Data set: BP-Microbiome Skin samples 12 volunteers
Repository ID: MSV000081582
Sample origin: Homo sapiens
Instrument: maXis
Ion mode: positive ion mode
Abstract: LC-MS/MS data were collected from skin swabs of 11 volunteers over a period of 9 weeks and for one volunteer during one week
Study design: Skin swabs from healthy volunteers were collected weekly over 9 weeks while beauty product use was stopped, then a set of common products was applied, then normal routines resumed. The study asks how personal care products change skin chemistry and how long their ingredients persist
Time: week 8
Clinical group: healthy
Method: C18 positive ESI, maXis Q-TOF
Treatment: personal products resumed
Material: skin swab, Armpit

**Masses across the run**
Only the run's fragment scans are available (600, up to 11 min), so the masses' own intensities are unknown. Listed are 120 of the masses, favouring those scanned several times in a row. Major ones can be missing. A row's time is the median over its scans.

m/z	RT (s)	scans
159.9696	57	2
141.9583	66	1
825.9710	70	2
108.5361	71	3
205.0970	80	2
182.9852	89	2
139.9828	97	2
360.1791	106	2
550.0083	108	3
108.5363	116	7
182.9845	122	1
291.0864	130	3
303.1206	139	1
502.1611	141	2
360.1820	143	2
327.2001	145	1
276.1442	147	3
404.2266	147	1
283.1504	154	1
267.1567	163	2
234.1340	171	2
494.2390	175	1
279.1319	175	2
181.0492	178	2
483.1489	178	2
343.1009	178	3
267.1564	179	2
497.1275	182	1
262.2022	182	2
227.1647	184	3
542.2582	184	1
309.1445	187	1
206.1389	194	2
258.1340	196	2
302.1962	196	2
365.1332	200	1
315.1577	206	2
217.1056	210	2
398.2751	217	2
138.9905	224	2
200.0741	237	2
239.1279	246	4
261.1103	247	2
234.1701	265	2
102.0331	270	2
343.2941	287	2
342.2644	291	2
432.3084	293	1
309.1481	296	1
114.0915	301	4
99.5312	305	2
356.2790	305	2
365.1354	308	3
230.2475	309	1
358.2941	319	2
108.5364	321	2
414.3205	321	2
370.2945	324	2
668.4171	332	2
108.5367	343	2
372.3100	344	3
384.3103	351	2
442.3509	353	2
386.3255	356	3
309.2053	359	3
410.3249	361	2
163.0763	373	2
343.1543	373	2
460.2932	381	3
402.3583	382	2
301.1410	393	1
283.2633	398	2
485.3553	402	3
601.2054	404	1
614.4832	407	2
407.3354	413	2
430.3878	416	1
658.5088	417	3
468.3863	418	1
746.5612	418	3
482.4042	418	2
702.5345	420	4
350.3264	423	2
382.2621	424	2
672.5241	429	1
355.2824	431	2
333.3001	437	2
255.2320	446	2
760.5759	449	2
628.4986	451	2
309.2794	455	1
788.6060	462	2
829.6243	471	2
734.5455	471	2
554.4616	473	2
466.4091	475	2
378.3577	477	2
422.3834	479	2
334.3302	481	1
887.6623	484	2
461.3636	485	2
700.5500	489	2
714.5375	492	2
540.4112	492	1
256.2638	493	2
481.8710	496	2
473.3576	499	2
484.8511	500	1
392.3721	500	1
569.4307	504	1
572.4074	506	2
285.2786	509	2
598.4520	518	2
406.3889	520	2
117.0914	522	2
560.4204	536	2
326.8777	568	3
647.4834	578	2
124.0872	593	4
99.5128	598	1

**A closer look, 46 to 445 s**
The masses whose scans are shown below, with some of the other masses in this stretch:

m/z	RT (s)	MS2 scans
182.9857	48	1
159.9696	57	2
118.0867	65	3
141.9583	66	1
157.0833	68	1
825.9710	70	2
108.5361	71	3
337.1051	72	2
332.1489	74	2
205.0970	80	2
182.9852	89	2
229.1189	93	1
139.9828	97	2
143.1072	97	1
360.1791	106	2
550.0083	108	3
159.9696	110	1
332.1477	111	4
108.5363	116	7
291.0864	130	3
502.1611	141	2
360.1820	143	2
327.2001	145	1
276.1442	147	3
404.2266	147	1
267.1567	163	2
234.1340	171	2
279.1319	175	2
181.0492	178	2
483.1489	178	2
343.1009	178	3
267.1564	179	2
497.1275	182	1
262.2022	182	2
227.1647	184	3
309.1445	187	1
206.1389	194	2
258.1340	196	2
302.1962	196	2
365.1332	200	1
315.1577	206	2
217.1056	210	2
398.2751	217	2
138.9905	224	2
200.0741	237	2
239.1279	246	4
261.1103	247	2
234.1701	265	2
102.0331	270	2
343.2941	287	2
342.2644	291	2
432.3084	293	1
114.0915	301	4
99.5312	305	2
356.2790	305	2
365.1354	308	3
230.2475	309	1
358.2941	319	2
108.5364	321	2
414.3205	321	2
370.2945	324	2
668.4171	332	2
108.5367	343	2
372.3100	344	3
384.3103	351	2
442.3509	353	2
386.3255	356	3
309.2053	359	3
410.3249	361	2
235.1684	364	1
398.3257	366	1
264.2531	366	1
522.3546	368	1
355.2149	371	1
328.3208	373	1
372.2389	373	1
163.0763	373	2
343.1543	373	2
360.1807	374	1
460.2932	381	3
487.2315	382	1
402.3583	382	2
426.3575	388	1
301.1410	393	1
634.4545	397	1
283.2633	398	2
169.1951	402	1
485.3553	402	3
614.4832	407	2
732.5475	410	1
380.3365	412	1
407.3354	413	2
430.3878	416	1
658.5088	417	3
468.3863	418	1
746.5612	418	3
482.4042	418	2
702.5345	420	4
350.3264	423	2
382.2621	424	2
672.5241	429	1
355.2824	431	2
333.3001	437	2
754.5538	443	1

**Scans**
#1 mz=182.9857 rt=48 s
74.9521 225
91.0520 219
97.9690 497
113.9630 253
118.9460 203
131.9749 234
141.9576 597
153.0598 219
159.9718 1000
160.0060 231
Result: Reads as inorganic or metal-containing ion. A better scan would help confirm this.

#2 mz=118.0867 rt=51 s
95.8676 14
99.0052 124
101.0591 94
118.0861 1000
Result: Ion formula probably C5H12NO2+.

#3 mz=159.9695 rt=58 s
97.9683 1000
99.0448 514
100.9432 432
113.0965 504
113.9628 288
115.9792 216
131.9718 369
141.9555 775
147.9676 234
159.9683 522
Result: Ion formula probably C4H2NO4S+. A better scan would help confirm this.

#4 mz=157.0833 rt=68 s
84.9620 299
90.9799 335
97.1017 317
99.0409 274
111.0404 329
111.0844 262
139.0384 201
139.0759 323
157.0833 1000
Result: Composition C6H14NaO3+; not identified further. Another ion of the same compound would help confirm this.

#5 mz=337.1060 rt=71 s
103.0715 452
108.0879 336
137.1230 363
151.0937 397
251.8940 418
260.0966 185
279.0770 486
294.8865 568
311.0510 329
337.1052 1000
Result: Ion formula probably C18H18NaO5+. Another ion of the same compound would help confirm this. Some main peaks are unassigned, so the spectrum may be mixed.

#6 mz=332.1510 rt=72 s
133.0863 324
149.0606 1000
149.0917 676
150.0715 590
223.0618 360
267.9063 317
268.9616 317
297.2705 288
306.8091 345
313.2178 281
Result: Ion formula probably C18H22NO5+. A better scan would help confirm this. Some main peaks are unassigned, so the spectrum may be mixed.

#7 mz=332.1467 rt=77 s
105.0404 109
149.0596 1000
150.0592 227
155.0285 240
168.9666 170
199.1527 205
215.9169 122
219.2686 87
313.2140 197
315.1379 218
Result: Ion formula probably C18H22NO5+. A better scan would help confirm this. Some main peaks are unassigned, so the spectrum may be mixed.

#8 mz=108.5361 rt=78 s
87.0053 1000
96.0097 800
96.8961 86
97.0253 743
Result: Reads as inorganic or metal-containing ion. A better scan would help confirm this.

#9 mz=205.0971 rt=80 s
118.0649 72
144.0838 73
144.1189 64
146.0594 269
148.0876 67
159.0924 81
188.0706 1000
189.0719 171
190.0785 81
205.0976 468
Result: Likely Tryptophan, NC(Cc1c[nH]c2ccccc12)C(=O)O (C11H12N2O2, [M+H]+). Likely class: Indoles and derivatives. A better scan would help confirm this.
Possible structures for C11H12N2O2 [M+H]+ (probability):
  Tryptophan, NC(Cc1c[nH]c2ccccc12)C(=O)O (72%)
  something else (28%)
Peaks:
  m/z 205.0976 precursor
  m/z 188.0706 C11H10NO2+ (NH3 lost)
  m/z 159.0924 C10H11N2+ tryptophan immonium
  m/z 146.0594 C9H8NO+ (C2H5NO lost)
  m/z 118.0649 C8H8N+ from *c1c[nH]c2ccccc12

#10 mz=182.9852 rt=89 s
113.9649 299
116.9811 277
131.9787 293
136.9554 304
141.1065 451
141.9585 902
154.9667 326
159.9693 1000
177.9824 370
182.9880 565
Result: Reads as inorganic or metal-containing ion. A better scan would help confirm this.

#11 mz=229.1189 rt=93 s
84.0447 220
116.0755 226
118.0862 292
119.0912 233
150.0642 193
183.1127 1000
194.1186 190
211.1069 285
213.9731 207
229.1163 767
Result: [M+H]+ of C10H16N2O4; a weak lead is Pyroglutamylvaline, CC(C)C(NC(=O)C1CCC(=O)N1)C(=O)O or something close to it.
Peaks:
  m/z 229.1163 precursor
  m/z 211.1069 C10H15N2O3+ (H2O lost)
  m/z 183.1127 C9H15N2O2+ (CH2O2 lost)
  m/z 118.0862 C5H12NO2+
  m/z 84.0447 C4H6NO+

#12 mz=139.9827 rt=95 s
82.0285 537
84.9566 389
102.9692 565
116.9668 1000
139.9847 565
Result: Reads as inorganic or metal-containing ion. A better scan would help confirm this.

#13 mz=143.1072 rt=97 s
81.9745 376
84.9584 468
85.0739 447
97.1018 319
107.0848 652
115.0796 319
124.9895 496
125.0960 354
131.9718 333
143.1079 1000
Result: C8H15O2+; most likely C8H14O2 as [M+H]+. No structure assigned.

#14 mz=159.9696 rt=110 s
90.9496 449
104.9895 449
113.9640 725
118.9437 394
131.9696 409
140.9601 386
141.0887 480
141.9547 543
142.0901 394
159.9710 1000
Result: Ion formula probably C4H2NO4S+. A better scan would help confirm this. Some main peaks are unassigned, so the spectrum may be mixed.

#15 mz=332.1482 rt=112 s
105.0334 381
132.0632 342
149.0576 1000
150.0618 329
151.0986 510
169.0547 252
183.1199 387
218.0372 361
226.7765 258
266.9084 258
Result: Ion formula probably C18H22NO5+. A better scan would help confirm this. Some main peaks are unassigned, so the spectrum may be mixed.

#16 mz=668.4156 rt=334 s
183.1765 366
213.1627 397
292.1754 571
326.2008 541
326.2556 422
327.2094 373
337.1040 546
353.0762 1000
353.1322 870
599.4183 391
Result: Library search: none. Tentative formulas, best first: C32H63NO11P+ 0.21.

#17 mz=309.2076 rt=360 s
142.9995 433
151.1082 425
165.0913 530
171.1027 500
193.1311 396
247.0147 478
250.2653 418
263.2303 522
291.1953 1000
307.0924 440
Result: Ion formula probably C18H29O4+. A better scan would help confirm this. Some main peaks are unassigned, so the spectrum may be mixed.

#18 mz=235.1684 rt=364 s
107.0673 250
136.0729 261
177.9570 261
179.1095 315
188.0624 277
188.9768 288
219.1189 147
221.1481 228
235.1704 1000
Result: Ion formula probably C15H23O2+. A better scan would help confirm this. Some main peaks are unassigned, so the spectrum may be mixed.

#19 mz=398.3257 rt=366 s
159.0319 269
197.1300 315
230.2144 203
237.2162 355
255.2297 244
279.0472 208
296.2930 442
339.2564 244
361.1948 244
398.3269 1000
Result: Ion formula probably C23H44NO4+. A better scan would help confirm this.

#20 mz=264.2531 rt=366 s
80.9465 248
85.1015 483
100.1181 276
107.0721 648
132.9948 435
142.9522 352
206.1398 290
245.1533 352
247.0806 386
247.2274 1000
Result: Ion formula probably C14H34NO3+. Some main peaks are unassigned, so the spectrum may be mixed.

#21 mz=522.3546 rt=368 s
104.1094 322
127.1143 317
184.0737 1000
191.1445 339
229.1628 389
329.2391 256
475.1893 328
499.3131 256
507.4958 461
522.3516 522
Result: Composition C26H53NO7P+; not identified further. A better scan would help confirm this. Some main peaks are unassigned, so the spectrum may be mixed.

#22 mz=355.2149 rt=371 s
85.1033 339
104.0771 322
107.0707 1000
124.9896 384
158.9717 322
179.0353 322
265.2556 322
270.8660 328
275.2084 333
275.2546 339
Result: Ion formula probably C16H35O6S+. A better scan would help confirm this. Some main peaks are unassigned, so the spectrum may be mixed.

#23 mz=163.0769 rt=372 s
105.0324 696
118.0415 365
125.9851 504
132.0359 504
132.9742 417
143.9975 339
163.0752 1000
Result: Ion formula probably C10H11O2+. A better scan would help confirm this.

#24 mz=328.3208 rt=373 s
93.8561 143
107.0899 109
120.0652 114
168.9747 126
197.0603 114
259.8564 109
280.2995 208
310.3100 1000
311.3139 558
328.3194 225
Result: C20H42NO2+; most likely C20H41NO2 as [M+H]+. No structure assigned.

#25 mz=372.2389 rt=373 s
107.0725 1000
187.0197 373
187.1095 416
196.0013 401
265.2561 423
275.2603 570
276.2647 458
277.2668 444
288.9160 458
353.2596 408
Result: Ion formula probably C16H38NO6S+. A better scan would help confirm this.

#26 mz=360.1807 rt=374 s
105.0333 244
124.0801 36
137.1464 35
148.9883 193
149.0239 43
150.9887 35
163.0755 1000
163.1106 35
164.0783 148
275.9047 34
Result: [M+NH4]+ of C20H22O5; probably Di(propylene glycol) dibenzoate, CC(COCC(C)OC(=O)c1ccccc1)OC(=O)c1ccccc1 or a near isomer. A better scan would help confirm this.
Possible structures for C20H22O5 [M+NH4]+ (probability):
  Di(propylene glycol) dibenzoate, CC(COCC(C)OC(=O)c1ccccc1)OC(=O)c1ccccc1 (46%)
  2-(2-benzoyloxypropoxy)propyl benzoate, CC(COC(=O)c1ccccc1)OCC(C)OC(=O)c1ccccc1 (19%)
  2-(1-benzoyloxypropan-2-yloxy)propyl benzoate, CC(COC(=O)c1ccccc1)OC(C)COC(=O)c1ccccc1 (9%)
  3-(3-benzoyloxypropoxy)propyl benzoate, O=C(OCCCOCCCOC(=O)c1ccccc1)c1ccccc1 (8%)
  something else (18%)
Peaks:
  m/z 163.0755 C10H11O2+
  m/z 149.0239 C8H5O3+
  m/z 105.0333 C7H5O+

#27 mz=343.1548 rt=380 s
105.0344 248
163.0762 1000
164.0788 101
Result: Elutes with scan 26, and together they fit one molecule, C20H22O5, as [M+NH4]+ there and [M+H]+ here. [M+H]+ of C20H22O5; best candidate, uncertain: Di(propylene glycol) dibenzoate, CC(COCC(C)OC(=O)c1ccccc1)OC(=O)c1ccccc1. Likely class: Benzene and substituted derivatives.
Possible structures for C20H22O5 [M+H]+ (probability):
  Di(propylene glycol) dibenzoate, CC(COCC(C)OC(=O)c1ccccc1)OC(=O)c1ccccc1 (61%)
  2-(2-benzoyloxypropoxy)propyl benzoate, CC(COC(=O)c1ccccc1)OCC(C)OC(=O)c1ccccc1 (11%)
  3-(3-benzoyloxypropoxy)propyl benzoate, O=C(OCCCOCCCOC(=O)c1ccccc1)c1ccccc1 (10%)
  2-(1-benzoyloxypropan-2-yloxy)propyl benzoate, CC(COC(=O)c1ccccc1)OC(C)COC(=O)c1ccccc1 (9%)
  something else (9%)
Peaks:
  m/z 163.0762 C10H11O2+
  m/z 105.0344 C7H5O+

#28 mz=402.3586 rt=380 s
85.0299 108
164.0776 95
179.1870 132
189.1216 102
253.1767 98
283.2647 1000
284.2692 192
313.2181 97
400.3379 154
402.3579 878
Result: Ion formula probably C23H48NO4+.
Peaks:
  m/z 402.3579 precursor
  m/z 283.2647 C18H35O2+

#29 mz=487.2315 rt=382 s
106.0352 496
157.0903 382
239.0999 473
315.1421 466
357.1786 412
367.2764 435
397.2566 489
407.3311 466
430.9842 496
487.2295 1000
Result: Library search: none. No formula scored well.

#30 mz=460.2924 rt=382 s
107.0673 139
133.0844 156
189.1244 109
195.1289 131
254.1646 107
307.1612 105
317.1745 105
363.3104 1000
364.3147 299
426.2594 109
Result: Composition C20H46NO8S+; not identified further. A better scan would help confirm this.

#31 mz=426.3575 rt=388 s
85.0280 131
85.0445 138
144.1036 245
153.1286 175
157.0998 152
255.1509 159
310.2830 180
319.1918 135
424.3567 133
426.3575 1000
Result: Ion formula probably C25H48NO4+.

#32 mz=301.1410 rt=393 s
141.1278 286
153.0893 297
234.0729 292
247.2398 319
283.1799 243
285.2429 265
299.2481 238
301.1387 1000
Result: Ion formula probably C16H22NaO4+. A better scan would help confirm this.

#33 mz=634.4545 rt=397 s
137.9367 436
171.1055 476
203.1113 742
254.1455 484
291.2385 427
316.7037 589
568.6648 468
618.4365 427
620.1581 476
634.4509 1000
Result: Composition C33H64NO10+; not identified further. A better scan would help confirm this. Some main peaks are unassigned, so the spectrum may be mixed.

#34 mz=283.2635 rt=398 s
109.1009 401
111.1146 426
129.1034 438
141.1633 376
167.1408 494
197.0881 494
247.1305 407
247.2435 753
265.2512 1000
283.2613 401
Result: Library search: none. No formula scored well. Precursor loses H2O to 265.2512, 2 H2O to 247.2435. Low-mass fragments fit 141.1633 C10H21+.

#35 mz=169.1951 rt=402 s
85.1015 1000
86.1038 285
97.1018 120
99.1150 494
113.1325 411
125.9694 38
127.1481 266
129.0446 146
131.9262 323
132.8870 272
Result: Ion formula probably C12H25+.
Peaks:
  m/z 127.1481 C9H19+ (C3H6 lost)
  m/z 113.1325 C8H17+ (C4H8 lost)
  m/z 97.1018 C7H13+ (C5H12 lost)
  m/z 85.1015 C6H13+ (C6H12 lost)

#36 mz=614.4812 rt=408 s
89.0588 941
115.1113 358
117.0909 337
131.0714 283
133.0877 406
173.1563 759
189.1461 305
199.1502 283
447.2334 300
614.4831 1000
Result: Composition C31H68NO10+; not identified further. A better scan would help confirm this. Some main peaks are unassigned, so the spectrum may be mixed.

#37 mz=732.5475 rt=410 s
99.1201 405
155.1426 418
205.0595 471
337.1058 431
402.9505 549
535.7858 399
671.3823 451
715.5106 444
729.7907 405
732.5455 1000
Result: Ion formula probably C36H78NO13+. A better scan would help confirm this. Some main peaks are unassigned, so the spectrum may be mixed.

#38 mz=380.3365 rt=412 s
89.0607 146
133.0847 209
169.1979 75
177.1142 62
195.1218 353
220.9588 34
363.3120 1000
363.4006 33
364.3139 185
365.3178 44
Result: [M+NH4]+ of C20H42O5; probably 3,6,9,12-Tetraoxatetracosan-1-ol, CCCCCCCCCCCCOCCOCCOCCOCCO or a near isomer.
Peaks:
  m/z 363.3120 C20H43O5+ (NH3 lost)
  m/z 195.1218 C8H19O5+

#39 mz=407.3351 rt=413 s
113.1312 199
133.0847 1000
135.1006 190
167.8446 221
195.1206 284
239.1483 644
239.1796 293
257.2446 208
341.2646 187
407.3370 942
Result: [M+H]+ of C22H46O6; a weak lead is Laureth-5, CCCCCCCCCCCCOCCOCCOCCOCCOCCO or something close to it.

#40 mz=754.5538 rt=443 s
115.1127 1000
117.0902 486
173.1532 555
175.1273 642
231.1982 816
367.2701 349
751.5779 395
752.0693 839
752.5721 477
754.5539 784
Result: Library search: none. No formula scored well. Low-mass fragments fit 115.1127 C7H15O+.

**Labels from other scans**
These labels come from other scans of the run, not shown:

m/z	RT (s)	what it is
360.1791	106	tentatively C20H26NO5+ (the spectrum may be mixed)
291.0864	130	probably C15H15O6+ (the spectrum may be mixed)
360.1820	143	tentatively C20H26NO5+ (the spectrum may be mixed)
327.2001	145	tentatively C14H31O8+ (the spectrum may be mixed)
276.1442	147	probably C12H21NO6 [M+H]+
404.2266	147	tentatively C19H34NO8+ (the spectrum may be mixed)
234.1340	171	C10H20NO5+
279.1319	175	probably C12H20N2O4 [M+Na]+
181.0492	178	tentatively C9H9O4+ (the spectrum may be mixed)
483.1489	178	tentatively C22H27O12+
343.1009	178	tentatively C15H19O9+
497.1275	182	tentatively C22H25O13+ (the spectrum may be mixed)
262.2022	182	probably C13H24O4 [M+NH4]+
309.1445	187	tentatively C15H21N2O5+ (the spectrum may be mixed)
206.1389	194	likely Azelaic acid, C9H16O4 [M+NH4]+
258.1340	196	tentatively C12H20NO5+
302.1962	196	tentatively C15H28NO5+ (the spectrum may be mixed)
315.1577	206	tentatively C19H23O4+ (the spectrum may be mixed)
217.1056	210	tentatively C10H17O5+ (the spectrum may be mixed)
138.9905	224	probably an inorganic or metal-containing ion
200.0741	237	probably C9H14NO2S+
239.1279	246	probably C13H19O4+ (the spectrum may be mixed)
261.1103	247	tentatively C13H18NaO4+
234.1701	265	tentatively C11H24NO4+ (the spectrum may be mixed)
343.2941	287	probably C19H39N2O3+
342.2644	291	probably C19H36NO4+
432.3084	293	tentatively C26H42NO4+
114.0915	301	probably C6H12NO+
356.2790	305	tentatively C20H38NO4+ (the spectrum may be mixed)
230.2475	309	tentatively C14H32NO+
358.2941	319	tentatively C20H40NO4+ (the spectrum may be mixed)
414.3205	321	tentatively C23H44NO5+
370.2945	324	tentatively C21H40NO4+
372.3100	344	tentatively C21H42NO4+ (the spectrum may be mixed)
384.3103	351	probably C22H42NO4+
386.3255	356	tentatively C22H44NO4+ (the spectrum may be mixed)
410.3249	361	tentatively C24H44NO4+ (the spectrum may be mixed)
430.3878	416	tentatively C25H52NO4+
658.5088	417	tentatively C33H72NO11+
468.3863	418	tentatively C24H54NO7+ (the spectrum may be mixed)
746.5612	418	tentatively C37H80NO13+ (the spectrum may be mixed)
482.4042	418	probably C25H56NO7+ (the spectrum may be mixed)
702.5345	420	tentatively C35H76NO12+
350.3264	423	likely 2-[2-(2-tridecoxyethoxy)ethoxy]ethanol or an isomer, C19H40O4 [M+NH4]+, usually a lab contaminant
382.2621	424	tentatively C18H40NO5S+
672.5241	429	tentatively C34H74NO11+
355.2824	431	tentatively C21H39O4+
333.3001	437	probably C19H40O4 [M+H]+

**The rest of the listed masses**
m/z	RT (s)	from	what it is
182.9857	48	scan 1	probably an inorganic or metal-containing ion
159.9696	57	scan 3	tentatively C4H2NO4S+
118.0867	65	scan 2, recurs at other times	tentatively C5H12NO2+ (perhaps background, or a peak's tail)
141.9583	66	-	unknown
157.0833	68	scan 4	probably C6H14NaO3+
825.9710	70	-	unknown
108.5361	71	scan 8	probably an inorganic or metal-containing ion
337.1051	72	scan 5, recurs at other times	tentatively C18H18NaO5+ (the spectrum may be mixed) (perhaps background, or a peak's tail)
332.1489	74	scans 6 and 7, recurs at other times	tentatively C18H22NO5+ (the spectrum may be mixed) (perhaps background, or a peak's tail)
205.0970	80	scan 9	likely Tryptophan, C11H12N2O2 [M+H]+
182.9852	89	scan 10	probably an inorganic or metal-containing ion
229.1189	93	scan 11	tentatively Pyroglutamylvaline or an isomer, C10H16N2O4 [M+H]+
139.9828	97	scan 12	probably an inorganic or metal-containing ion
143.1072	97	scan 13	probably C8H14O2 [M+H]+
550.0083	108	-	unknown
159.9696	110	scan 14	tentatively C4H2NO4S+ (the spectrum may be mixed)
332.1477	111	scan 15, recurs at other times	tentatively C18H22NO5+ (the spectrum may be mixed) (perhaps background, or a peak's tail)
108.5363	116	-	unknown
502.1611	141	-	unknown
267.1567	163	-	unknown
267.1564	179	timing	probably [M+Na]+ of the molecule that gives 262.2022 (C13H24O4)
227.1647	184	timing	probably [M+H-H2O]+ of the molecule that gives 262.2022 (C13H24O4)
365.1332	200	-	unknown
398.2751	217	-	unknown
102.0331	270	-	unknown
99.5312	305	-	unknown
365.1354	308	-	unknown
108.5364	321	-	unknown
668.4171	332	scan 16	unknown
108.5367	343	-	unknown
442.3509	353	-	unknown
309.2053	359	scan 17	tentatively C18H29O4+ (the spectrum may be mixed)
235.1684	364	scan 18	tentatively C15H23O2+ (the spectrum may be mixed)
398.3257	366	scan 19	tentatively C23H44NO4+
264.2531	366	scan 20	tentatively C14H34NO3+ (the spectrum may be mixed)
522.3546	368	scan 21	probably C26H53NO7P+ (the spectrum may be mixed)
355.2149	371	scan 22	tentatively C16H35O6S+ (the spectrum may be mixed)
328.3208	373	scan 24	probably C20H41NO2 [M+H]+
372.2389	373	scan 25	tentatively C16H38NO6S+
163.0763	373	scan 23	tentatively C10H11O2+
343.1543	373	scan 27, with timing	probably [M+H]+ of the molecule that gives 360.1807 (likely Di(propylene glycol) dibenzoate or an isomer), usually a lab contaminant
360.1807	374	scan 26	likely Di(propylene glycol) dibenzoate or an isomer, C20H22O5 [M+NH4]+, usually a lab contaminant
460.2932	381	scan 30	probably C20H46NO8S+
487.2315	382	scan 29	unknown
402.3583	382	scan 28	tentatively C23H48NO4+
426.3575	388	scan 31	tentatively C25H48NO4+
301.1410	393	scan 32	tentatively C16H22NaO4+
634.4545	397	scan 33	probably C33H64NO10+ (the spectrum may be mixed)
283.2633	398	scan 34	unknown
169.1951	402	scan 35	tentatively C12H25+
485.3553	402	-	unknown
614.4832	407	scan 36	probably C31H68NO10+ (the spectrum may be mixed)
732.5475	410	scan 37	tentatively C36H78NO13+ (the spectrum may be mixed)
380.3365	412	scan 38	likely 3,6,9,12-Tetraoxatetracosan-1-ol or an isomer, C20H42O5 [M+NH4]+, usually a lab contaminant
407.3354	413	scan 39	tentatively Laureth-5 or an isomer, C22H46O6 [M+H]+, usually a lab contaminant
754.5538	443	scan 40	unknown

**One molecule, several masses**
- At 182 s, 3 masses probably come from one molecule, C13H24O4: 262.2022 [M+NH4]+, 267.1564 [M+Na]+ and 227.1647 [M+H-H2O]+.
- At 374 s, 2 masses probably come from one molecule, likely Di(propylene glycol) dibenzoate or an isomer (C20H22O5), usually a lab contaminant: 360.1807 [M+NH4]+ and 343.1543 [M+H]+.